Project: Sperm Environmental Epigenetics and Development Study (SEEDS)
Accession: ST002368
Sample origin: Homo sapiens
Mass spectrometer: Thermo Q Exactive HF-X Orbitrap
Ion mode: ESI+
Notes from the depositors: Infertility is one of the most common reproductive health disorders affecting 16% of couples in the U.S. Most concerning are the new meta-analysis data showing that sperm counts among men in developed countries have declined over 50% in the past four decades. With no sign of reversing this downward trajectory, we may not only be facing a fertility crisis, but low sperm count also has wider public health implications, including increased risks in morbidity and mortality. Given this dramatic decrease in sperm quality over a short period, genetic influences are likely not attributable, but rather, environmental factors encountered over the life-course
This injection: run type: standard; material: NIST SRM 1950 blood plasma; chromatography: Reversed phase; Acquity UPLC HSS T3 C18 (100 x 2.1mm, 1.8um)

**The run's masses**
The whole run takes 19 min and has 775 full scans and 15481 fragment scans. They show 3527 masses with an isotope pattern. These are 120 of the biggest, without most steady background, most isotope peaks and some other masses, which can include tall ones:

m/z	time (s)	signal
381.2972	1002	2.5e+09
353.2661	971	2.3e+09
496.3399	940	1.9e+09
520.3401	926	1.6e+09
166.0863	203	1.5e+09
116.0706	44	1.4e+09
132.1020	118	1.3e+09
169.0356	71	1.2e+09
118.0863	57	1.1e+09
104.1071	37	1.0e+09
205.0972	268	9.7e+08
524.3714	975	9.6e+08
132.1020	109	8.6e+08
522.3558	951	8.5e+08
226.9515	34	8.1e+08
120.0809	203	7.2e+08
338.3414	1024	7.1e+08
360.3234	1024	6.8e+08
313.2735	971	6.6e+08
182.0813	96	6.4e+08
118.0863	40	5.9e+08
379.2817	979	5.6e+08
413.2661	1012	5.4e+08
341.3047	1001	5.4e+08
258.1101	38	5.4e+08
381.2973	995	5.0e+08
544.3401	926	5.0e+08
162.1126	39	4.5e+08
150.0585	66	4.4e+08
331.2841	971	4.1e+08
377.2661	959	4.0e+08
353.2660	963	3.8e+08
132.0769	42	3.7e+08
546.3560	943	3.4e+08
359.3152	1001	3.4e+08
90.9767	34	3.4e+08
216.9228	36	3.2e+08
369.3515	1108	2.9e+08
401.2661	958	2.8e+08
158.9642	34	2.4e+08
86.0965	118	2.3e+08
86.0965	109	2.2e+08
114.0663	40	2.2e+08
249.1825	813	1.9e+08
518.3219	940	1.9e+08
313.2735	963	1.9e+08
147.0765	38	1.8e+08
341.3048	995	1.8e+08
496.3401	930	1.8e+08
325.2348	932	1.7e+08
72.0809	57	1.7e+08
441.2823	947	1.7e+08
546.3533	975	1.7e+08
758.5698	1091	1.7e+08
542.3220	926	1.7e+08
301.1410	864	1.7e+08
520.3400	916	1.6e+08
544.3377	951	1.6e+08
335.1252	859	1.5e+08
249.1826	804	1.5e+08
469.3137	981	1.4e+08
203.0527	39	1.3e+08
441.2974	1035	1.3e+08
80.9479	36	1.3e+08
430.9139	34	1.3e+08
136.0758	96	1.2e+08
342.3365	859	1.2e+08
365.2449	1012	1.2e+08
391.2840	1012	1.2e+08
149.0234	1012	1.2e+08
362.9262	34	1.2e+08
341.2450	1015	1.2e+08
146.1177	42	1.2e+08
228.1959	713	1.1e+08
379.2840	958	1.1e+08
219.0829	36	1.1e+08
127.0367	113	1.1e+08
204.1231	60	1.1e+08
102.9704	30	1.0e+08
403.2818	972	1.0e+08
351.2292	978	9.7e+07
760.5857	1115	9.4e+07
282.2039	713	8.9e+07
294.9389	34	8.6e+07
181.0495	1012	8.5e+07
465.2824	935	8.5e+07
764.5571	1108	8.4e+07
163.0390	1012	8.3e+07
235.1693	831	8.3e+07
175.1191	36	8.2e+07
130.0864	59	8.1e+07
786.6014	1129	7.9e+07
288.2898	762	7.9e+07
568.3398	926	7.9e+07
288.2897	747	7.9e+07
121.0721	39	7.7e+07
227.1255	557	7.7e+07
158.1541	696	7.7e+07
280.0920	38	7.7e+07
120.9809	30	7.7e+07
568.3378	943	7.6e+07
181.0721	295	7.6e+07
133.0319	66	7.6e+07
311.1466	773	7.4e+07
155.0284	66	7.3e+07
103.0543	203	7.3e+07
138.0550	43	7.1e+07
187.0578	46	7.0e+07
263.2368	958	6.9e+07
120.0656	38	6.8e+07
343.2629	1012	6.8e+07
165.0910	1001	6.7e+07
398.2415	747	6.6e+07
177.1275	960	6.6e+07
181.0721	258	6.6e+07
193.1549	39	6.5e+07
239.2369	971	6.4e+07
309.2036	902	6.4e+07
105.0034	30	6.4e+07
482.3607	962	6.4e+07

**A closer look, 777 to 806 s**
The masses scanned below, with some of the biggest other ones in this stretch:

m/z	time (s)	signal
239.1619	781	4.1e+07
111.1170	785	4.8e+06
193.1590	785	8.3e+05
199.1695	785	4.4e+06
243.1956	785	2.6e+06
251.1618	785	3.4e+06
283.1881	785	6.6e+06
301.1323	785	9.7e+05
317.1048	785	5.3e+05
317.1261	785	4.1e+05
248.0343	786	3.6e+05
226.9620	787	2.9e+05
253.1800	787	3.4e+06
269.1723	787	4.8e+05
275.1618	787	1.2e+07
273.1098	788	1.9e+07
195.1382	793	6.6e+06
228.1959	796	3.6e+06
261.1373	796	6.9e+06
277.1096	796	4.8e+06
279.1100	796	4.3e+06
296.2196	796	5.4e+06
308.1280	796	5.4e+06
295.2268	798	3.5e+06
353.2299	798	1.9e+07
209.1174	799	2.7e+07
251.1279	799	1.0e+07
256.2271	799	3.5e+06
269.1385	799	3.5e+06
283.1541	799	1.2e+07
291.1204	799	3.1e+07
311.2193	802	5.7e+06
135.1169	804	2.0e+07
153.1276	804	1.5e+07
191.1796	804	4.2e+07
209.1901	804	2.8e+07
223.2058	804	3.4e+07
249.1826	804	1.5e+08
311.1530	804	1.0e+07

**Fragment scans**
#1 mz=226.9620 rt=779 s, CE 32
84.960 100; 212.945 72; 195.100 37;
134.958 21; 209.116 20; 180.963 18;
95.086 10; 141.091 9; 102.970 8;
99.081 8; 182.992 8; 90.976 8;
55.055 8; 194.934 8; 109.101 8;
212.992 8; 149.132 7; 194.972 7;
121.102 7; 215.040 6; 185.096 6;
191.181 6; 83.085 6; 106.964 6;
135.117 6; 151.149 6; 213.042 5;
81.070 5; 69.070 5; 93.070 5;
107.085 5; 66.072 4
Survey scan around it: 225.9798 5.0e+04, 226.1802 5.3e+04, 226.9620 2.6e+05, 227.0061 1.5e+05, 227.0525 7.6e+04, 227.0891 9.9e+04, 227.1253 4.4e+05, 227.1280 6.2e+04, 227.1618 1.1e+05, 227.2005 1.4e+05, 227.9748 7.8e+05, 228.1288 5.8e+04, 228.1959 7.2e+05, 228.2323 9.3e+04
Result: Formula: undetermined. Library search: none. The spectrum may be mixed.

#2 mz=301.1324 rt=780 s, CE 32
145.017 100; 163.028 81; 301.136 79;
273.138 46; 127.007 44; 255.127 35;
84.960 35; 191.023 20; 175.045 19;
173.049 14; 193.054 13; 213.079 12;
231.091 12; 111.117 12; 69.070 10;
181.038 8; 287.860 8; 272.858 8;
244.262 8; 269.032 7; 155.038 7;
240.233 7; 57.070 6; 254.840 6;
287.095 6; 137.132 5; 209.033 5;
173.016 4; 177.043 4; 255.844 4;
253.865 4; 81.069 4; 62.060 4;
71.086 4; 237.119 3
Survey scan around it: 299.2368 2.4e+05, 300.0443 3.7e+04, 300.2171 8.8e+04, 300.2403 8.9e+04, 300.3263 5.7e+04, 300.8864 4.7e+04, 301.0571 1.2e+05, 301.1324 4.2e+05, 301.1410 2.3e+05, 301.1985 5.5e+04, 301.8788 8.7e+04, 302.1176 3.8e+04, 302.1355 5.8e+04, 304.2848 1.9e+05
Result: Losses from the precursor: CO to 273.138, CH2O2 to 255.127. Fragments with one fitting formula: 111.117 C8H15+, 69.070 C5H9+, 57.070 C4H9+. Formula: undetermined. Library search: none. The spectrum may be mixed.

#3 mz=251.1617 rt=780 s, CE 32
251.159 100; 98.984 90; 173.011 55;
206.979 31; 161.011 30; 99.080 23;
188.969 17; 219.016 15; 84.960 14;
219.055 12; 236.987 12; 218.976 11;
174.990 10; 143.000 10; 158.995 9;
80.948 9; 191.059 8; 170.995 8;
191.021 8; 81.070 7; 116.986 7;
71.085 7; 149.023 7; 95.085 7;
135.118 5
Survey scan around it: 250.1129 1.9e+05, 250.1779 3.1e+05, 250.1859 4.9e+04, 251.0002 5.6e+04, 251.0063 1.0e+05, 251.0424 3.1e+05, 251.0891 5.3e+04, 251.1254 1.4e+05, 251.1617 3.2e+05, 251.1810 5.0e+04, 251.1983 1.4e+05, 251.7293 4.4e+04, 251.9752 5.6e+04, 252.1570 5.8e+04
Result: Fragments with one fitting formula: 99.080 C6H11O+, 95.085 C7H11+, 81.070 C6H9+, 71.085 C5H11+. Formula: undetermined. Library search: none. The spectrum may be mixed.

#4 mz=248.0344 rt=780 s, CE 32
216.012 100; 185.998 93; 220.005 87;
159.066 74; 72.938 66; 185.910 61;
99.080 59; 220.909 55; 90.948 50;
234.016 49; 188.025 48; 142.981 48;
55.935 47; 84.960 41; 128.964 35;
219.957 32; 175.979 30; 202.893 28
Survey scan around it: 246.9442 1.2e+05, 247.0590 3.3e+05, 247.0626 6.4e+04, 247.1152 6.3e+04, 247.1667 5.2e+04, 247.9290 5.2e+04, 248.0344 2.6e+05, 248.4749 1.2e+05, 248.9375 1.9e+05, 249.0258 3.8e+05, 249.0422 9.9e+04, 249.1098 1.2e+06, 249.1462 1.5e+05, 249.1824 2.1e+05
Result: Likely inorganic or metal-containing ion.

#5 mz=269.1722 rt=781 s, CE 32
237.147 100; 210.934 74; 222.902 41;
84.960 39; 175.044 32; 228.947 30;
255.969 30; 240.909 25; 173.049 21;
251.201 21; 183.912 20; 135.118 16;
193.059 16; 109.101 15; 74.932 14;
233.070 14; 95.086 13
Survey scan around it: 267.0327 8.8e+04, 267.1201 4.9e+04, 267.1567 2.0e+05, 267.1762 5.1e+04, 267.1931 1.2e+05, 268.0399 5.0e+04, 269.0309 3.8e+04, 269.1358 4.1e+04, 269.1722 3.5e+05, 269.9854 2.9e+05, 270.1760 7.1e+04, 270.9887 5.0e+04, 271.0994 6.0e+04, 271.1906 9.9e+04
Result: Losses from the precursor: CH4O to 237.147. Formula: undetermined. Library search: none.

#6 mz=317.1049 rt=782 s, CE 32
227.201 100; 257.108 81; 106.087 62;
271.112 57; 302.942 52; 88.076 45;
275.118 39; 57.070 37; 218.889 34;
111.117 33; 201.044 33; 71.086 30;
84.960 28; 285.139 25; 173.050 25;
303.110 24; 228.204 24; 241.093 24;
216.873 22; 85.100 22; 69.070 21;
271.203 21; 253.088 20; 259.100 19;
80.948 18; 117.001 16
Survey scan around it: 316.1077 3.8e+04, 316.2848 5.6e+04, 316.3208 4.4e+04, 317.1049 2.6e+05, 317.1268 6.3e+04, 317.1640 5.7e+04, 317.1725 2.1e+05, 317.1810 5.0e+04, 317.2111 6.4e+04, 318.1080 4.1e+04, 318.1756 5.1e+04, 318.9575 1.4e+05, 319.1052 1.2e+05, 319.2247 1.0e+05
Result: Fragments with one fitting formula: 111.117 C8H15+, 106.087 C4H12NO2+, 88.076 C4H10NO+, 71.086 C5H11+, 69.070 C5H9+, 57.070 C4H9+. Formula: undetermined. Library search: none. The spectrum may be mixed.

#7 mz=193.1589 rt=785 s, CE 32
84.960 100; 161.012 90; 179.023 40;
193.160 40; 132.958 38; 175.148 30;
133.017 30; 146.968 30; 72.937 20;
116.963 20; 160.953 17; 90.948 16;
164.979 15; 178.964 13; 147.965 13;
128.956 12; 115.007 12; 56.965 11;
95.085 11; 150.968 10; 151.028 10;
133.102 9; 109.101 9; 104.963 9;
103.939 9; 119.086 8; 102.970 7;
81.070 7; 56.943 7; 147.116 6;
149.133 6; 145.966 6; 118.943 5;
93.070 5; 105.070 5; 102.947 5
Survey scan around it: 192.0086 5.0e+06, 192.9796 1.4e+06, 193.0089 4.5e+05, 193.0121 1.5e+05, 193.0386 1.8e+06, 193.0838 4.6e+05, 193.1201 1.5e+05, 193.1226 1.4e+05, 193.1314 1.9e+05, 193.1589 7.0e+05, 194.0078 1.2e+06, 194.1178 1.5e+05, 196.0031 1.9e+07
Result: Composition C13H21O+; not identified further. This ion alone may not settle the call. Much of the strong signal is not assigned to this ion. The spectrum may be mixed.

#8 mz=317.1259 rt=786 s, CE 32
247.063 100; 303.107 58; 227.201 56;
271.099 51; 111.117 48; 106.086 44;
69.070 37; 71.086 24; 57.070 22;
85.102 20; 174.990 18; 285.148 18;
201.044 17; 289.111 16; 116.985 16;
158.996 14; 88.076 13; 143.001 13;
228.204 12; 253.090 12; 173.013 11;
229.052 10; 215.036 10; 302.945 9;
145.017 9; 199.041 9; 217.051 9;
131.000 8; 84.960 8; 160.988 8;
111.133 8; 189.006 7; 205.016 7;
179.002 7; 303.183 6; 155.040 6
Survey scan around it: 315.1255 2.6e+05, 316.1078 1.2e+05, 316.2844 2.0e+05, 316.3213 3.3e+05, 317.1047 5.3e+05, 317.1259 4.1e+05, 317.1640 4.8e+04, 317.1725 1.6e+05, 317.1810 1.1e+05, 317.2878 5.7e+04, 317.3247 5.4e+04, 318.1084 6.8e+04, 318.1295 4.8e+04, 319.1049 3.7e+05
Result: Fragments with one fitting formula: 111.117 C8H15+, 106.086 C4H12NO2+, 88.076 C4H10NO+, 85.102 C6H13+, 71.086 C5H11+, 69.070 C5H9+, 57.070 C4H9+. Formula: undetermined. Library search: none. The spectrum may be mixed.

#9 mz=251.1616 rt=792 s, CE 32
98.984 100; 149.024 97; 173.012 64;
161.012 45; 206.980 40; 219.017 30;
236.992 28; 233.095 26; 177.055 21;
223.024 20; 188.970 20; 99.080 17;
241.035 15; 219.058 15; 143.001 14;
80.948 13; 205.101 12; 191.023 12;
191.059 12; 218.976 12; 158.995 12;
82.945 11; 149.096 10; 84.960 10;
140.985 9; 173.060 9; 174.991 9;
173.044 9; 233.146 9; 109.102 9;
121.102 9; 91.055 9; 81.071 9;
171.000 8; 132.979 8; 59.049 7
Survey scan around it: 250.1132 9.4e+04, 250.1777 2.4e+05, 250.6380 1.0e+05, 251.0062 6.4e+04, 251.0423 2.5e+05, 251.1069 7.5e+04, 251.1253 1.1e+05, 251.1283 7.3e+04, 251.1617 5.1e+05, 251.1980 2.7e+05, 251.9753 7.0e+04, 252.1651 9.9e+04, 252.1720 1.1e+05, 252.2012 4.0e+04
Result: Fragments with one fitting formula: 99.080 C6H11O+, 59.049 C3H7O+. Formula: undetermined. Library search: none. The spectrum may be mixed.

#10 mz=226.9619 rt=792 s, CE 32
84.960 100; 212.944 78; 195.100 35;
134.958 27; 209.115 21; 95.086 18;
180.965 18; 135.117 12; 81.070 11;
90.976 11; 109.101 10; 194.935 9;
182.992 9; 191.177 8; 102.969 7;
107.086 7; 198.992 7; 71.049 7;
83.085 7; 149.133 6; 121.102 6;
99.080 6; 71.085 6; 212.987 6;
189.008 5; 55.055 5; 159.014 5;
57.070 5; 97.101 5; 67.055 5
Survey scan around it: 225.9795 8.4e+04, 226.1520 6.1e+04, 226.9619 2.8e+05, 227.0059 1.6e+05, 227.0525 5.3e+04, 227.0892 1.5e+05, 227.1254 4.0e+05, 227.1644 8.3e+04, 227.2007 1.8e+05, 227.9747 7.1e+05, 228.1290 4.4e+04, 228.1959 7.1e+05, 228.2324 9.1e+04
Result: Formula: undetermined. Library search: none. The spectrum may be mixed.

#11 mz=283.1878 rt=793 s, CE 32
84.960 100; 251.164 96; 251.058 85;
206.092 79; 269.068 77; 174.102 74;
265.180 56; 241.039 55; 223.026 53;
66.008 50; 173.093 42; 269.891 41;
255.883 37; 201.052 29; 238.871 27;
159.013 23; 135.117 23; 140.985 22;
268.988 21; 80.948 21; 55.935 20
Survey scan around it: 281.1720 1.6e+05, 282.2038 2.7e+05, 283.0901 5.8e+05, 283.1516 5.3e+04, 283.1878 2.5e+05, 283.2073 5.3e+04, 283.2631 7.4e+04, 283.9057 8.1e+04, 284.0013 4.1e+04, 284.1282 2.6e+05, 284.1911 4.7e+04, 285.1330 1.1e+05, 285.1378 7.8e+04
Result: Tentative composition C14H28NaO4+. This scan alone may not settle the call. Much of the strong signal is not assigned to this ion. The spectrum may be mixed.

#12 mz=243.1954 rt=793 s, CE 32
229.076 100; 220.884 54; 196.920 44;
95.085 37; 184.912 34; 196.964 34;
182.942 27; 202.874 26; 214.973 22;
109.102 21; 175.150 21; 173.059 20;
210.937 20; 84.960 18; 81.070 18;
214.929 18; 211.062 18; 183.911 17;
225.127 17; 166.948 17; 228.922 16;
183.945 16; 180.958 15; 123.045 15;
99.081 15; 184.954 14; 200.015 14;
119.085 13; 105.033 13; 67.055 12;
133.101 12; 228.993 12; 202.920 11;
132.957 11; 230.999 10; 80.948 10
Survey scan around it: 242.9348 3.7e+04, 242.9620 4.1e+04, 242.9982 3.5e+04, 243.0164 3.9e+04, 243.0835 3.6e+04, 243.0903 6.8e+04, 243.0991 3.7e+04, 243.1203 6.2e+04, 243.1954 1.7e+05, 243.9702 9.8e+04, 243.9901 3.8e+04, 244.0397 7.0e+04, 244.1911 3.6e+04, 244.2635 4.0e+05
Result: Composition C14H27O3+; not identified further. This scan alone may not settle the call. Much of the strong signal is not assigned to this ion. The spectrum may be mixed.

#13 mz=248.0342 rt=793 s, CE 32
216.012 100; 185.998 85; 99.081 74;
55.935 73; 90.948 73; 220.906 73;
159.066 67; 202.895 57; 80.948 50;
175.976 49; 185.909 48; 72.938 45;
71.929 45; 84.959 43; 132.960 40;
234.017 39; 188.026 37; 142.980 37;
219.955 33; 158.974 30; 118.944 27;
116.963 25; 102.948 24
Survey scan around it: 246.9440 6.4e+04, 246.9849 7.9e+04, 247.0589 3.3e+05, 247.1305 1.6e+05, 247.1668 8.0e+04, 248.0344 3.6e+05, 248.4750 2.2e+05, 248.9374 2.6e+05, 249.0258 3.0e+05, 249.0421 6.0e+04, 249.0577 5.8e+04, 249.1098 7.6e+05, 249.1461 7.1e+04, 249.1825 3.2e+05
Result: Likely inorganic or metal-containing ion.

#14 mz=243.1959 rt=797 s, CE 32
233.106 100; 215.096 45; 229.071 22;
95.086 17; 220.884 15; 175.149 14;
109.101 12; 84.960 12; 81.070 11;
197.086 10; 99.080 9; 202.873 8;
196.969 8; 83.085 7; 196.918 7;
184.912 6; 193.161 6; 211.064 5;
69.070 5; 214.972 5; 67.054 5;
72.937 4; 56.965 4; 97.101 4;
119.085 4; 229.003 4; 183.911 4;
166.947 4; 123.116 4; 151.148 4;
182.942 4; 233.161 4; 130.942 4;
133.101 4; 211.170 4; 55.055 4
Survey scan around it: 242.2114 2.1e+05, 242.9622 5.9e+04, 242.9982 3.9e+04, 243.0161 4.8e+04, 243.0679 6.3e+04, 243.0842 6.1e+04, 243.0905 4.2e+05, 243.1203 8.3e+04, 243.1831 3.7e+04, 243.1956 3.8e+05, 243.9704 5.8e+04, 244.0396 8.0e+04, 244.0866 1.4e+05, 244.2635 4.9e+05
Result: Composition C14H27O3+; not identified further. This scan alone may not settle the call. Much of the strong signal is not assigned to this ion. The spectrum may be mixed.

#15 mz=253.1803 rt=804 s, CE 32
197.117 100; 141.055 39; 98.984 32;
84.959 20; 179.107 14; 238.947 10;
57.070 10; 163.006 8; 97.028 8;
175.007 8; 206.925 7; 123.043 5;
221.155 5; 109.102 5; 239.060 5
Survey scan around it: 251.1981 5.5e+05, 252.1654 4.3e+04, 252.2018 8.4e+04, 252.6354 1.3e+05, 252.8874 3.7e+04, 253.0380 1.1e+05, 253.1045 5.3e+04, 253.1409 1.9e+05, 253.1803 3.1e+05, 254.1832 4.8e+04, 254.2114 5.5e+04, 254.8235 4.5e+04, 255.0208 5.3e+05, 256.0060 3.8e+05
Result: Tentative composition C15H25O3+. The spectrum may be mixed.
Peak formulas, by exact mass: 57.070: C4H9+; 97.028: C5H5O2+; 109.102: C8H13+; 123.043: C7H7O2+; 141.055: C7H9O3+; 179.107: C11H15O2+ (C4H10O lost); 197.117: C11H17O3+ (C4H8 lost); 221.155: C14H21O2+ (CH4O lost)

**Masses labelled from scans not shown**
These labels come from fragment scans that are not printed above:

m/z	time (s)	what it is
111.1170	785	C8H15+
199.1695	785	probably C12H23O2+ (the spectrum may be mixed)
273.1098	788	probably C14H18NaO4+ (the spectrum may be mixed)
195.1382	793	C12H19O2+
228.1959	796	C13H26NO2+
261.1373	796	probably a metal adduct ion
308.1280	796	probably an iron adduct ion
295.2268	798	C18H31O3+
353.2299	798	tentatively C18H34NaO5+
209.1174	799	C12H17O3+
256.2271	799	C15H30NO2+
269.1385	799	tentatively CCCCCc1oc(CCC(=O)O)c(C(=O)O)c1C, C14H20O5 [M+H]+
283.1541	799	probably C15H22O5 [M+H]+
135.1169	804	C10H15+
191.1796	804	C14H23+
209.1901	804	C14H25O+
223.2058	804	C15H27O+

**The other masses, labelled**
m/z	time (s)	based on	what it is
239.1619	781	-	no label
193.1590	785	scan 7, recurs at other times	probably C13H21O+ (the spectrum may be mixed) (perhaps background, or a peak's tail)
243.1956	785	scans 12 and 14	probably C14H27O3+ (the spectrum may be mixed)
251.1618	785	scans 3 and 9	no label
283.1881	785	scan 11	tentatively C14H28NaO4+ (the spectrum may be mixed)
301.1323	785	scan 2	no label
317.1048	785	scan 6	no label
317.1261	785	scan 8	no label
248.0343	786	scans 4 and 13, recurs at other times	probably an inorganic or metal-containing ion (perhaps background, or a peak's tail)
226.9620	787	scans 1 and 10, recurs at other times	no label (perhaps background, or a peak's tail)
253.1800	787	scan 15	tentatively C15H25O3+ (the spectrum may be mixed)
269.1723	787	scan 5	no label
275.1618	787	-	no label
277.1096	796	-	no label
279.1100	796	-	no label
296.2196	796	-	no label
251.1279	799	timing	probably [M+H-H2O]+ of the molecule that gives 269.1385 (tentatively CCCCCc1oc(CCC(=O)O)c(C(=O)O)c1C)
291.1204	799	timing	probably [M+Na]+ of the molecule that gives 269.1385 (tentatively CCCCCc1oc(CCC(=O)O)c(C(=O)O)c1C)
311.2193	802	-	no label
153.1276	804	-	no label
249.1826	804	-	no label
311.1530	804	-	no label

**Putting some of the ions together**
- At 799 s, 3 masses probably come from one molecule, tentatively CCCCCc1oc(CCC(=O)O)c(C(=O)O)c1C (C14H20O5): 269.1385 [M+H]+, 291.1204 [M+Na]+ and 251.1279 [M+H-H2O]+.